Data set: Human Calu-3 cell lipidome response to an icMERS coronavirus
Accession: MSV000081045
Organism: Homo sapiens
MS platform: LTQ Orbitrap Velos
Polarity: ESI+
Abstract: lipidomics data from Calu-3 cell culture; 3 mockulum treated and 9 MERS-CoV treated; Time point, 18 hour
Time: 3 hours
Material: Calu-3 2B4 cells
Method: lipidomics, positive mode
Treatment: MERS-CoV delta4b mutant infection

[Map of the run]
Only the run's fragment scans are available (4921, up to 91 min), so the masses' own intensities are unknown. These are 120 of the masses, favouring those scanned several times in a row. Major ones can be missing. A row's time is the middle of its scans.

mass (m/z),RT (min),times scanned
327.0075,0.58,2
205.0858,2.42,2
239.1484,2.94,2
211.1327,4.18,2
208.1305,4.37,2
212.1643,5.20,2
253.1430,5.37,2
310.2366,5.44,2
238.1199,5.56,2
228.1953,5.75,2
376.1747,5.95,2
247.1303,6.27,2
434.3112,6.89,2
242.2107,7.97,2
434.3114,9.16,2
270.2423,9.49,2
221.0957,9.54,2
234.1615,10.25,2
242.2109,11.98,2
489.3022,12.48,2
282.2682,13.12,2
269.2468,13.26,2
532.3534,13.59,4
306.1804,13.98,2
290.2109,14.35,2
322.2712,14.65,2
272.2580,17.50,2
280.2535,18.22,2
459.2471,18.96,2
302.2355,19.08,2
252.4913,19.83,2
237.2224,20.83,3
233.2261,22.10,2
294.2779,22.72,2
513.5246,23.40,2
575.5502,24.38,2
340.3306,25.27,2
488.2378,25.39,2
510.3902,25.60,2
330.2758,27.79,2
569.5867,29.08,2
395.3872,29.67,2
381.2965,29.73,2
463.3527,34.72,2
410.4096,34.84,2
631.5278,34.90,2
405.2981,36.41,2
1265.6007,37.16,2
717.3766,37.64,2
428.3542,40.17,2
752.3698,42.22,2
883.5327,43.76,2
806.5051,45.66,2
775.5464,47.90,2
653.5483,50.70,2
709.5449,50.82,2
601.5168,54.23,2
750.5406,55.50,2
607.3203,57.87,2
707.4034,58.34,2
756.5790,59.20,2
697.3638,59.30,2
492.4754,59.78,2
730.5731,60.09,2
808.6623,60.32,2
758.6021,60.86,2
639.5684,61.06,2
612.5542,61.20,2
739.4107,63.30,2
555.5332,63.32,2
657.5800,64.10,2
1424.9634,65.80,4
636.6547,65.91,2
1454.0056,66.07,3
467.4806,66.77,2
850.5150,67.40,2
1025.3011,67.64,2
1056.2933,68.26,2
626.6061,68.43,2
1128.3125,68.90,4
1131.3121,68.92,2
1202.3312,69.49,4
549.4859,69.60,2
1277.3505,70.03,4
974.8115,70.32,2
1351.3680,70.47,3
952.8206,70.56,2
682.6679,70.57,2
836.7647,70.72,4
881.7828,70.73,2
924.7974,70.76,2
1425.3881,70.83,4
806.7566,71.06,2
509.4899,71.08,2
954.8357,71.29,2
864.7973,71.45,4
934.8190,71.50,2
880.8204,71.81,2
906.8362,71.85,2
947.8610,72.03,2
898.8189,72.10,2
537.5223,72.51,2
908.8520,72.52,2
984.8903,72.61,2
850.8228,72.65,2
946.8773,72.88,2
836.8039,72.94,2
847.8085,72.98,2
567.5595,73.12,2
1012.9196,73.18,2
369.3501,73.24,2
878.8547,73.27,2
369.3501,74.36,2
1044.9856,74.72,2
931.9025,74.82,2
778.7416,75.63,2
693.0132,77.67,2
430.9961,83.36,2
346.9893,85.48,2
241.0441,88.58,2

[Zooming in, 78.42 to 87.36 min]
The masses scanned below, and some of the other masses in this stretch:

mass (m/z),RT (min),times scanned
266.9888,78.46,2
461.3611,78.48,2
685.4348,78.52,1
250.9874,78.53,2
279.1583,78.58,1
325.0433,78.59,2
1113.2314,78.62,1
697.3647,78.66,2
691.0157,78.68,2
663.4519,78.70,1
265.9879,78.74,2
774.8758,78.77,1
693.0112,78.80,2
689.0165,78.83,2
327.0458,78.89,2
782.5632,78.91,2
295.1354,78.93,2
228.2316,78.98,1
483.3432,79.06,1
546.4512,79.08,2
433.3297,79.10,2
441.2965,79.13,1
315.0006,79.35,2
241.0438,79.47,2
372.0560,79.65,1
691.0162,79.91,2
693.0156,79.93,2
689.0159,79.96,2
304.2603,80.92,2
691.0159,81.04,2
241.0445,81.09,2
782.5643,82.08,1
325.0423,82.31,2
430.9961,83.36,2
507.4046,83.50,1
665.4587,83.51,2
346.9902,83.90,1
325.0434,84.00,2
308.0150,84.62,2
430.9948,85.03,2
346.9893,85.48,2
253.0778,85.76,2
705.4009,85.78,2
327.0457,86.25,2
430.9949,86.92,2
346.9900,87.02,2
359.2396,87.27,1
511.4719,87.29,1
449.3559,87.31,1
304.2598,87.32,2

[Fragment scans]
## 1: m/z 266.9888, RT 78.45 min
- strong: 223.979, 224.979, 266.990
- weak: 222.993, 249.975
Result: Likely inorganic or metal-containing ion. Confidence 0.80.

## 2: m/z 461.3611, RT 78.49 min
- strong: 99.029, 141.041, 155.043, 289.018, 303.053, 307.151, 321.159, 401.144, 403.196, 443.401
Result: The ion is C29H49O4+. This scan alone may not settle the call. Much of the strong signal is not assigned to this ion.

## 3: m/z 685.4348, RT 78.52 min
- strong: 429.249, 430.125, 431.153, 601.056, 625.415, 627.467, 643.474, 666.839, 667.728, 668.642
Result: The ion is C42H63NaO4P+. This ion alone may not settle the call.

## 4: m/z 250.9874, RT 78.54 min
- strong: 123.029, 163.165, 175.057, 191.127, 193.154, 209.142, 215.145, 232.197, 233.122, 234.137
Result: Likely inorganic or metal-containing ion. This scan alone may not settle the call. Confidence 0.78.

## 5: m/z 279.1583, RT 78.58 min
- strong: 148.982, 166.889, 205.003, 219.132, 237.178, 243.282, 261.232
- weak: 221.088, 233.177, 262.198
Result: Ion formula probably C16H23O4+. Much of the strong signal is not assigned to this ion.

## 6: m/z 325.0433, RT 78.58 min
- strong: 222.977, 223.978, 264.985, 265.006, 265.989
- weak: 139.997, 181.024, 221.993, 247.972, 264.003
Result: Reads as calcium adduct ion (CaC16H15NO2S+). Confidence 0.63.

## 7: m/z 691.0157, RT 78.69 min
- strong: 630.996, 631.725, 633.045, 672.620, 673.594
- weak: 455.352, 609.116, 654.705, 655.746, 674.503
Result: Likely inorganic or metal-containing ion. This scan alone may not settle the call. Confidence 0.78.

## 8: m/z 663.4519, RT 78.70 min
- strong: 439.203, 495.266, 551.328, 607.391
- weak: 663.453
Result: [M+H]+ of C42H63O4P; best candidate, uncertain: Tris(2,4-di-tert-butylphenyl)phosphate, CC(C)(C)c1ccc(OP(=O)(Oc2ccc(C(C)(C)C)cc2C(C)(C)C)Oc2ccc(C(C)(C)C)cc2C(C)(C)C)c(C(C)(C)C)c1. Confidence 0.54. Likely class: Organic phosphoric acids and derivatives.
Candidates for C42H63O4P [M+H]+, with the chance of each:
  Tris(2,4-di-tert-butylphenyl)phosphate, CC(C)(C)c1ccc(OP(=O)(Oc2ccc(C(C)(C)C)cc2C(C)(C)C)Oc2ccc(C(C)(C)C)cc2C(C)(C)C)c(C(C)(C)C)c1: 54%
  tris(3,5-ditert-butylphenyl) phosphate, CC(C)(C)c1cc(OP(=O)(Oc2cc(C(C)(C)C)cc(C(C)(C)C)c2)Oc2cc(C(C)(C)C)cc(C(C)(C)C)c2)cc(C(C)(C)C)c1: 4%
  something else: 42%
Peak assignments:
  439.203 = C26H32O4P+
  495.266 = C30H40O4P+
  551.328 = C34H48O4P+
  607.391 = C38H56O4P+ (C4H8 lost)
  663.453 = precursor

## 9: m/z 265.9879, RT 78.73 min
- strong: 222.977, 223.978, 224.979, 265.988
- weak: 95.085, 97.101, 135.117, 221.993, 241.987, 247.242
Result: Likely inorganic or metal-containing ion. Confidence 0.80.

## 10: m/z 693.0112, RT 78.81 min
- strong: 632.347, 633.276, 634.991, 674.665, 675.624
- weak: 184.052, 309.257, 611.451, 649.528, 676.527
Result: Likely inorganic or metal-containing ion. This scan alone may not settle the call. Confidence 0.78.

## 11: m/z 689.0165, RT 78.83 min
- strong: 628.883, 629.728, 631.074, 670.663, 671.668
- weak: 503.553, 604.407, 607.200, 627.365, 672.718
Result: Likely inorganic or metal-containing ion. This scan alone may not settle the call. Confidence 0.78.

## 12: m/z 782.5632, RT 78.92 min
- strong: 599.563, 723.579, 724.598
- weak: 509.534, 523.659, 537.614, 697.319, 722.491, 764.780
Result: The ion is C42H82NNaO8P+. This scan alone may not settle the call.

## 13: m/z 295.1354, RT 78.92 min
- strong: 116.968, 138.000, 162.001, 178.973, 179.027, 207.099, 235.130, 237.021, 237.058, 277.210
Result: Not annotated.

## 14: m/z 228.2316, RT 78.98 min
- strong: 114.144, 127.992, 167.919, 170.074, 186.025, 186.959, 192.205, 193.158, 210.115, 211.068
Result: Ion formula probably C14H30NO+. Much of the strong signal is not assigned to this ion.

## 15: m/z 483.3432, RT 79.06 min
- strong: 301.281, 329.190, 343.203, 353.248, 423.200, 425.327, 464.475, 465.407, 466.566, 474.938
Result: The ion is C29H48NaO4+. This scan alone may not settle the call.

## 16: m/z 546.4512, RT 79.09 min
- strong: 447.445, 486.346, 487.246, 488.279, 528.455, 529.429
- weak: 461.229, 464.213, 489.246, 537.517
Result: Ion formula probably C34H60NO4+. This scan alone may not settle the call.

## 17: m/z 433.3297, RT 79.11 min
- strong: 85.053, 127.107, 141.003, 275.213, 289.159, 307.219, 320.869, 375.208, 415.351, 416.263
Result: Ion formula probably C27H45O4+. Much of the strong signal is not assigned to this ion.

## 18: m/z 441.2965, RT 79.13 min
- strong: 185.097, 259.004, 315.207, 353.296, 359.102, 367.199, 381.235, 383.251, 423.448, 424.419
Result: Ion formula probably C26H42NaO4+. This ion alone may not settle the call. Much of the strong signal is not assigned to this ion.

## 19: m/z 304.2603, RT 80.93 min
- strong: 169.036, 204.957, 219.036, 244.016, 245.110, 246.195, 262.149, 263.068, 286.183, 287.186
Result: Ion formula probably C18H35NNaO+. This ion alone may not settle the call. Much of the strong signal is not assigned to this ion.

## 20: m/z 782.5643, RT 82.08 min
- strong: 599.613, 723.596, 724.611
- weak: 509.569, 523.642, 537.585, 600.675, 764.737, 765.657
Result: The ion is C42H82NNaO8P+. This scan alone may not settle the call.

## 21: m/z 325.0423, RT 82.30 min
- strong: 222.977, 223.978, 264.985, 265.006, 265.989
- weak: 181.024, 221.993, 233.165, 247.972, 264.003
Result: Reads as calcium adduct ion (CaC16H15NO2S+). Confidence 0.63.

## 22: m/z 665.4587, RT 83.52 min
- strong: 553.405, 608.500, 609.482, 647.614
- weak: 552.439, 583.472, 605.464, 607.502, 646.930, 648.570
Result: Ion formula probably C42H64O4P+. What was isolated is the M+2 isotope of that ion.

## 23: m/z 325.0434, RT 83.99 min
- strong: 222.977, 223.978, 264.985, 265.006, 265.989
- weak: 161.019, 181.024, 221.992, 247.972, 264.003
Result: Reads as calcium adduct ion (CaC16H15NO2S+). Confidence 0.63.

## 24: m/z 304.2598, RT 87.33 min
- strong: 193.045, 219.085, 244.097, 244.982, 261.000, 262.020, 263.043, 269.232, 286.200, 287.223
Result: Ion formula probably C18H35NNaO+. This ion alone may not settle the call. Much of the strong signal is not assigned to this ion.

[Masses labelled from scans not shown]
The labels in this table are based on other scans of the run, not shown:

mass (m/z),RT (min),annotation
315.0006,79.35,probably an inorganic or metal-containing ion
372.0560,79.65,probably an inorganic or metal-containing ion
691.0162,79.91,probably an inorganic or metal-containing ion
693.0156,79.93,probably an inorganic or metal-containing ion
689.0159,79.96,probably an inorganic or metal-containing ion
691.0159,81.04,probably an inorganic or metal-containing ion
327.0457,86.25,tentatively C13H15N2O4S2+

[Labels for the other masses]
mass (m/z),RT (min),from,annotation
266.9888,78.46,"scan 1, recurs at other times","probably an inorganic or metal-containing ion (perhaps background, or a peak's tail)"
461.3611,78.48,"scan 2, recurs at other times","probably C29H49O4+ (the spectrum may be mixed) (perhaps background, or a peak's tail)"
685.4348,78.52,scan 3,probably C42H63NaO4P+
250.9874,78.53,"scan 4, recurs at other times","probably an inorganic or metal-containing ion (perhaps background, or a peak's tail)"
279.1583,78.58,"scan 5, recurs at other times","tentatively C16H23O4+ (the spectrum may be mixed) (perhaps background, or a peak's tail)"
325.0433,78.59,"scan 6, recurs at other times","probably a calcium adduct ion (perhaps background, or a peak's tail)"
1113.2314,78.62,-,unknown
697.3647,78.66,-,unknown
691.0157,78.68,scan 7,probably an inorganic or metal-containing ion
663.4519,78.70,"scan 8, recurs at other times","tentatively Tris(2,4-di-tert-butylphenyl)phosphate, C42H63O4P [M+H]+, usually a lab contaminant (perhaps background, or a peak's tail)"
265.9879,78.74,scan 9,probably an inorganic or metal-containing ion
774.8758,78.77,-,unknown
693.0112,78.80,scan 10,probably an inorganic or metal-containing ion
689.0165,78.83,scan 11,probably an inorganic or metal-containing ion
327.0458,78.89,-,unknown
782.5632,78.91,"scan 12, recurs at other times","probably C42H82NNaO8P+ (perhaps background, or a peak's tail)"
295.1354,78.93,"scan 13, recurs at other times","unknown (perhaps background, or a peak's tail)"
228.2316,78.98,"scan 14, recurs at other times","tentatively C14H30NO+ (the spectrum may be mixed) (perhaps background, or a peak's tail)"
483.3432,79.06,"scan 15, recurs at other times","probably C29H48NaO4+ (perhaps background, or a peak's tail)"
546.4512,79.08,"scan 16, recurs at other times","tentatively C34H60NO4+ (perhaps background, or a peak's tail)"
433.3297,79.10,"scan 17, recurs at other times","tentatively C27H45O4+ (the spectrum may be mixed) (perhaps background, or a peak's tail)"
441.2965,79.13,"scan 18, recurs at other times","tentatively C26H42NaO4+ (the spectrum may be mixed) (perhaps background, or a peak's tail)"
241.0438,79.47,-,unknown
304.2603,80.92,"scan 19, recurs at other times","tentatively C18H35NNaO+ (the spectrum may be mixed) (perhaps background, or a peak's tail)"
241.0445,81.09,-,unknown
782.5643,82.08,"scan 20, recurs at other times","probably C42H82NNaO8P+ (perhaps background, or a peak's tail)"
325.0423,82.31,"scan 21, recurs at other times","probably a calcium adduct ion (perhaps background, or a peak's tail)"
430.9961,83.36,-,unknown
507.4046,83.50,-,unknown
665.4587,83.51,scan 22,perhaps an isotope peak of C42H64O4P+
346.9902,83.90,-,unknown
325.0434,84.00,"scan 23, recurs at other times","probably a calcium adduct ion (perhaps background, or a peak's tail)"
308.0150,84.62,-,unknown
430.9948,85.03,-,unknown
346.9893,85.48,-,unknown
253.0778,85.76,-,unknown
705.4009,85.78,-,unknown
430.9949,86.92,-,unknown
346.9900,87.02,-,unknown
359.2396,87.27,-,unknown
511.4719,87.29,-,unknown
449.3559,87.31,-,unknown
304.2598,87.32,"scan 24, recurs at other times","tentatively C18H35NNaO+ (the spectrum may be mixed) (perhaps background, or a peak's tail)"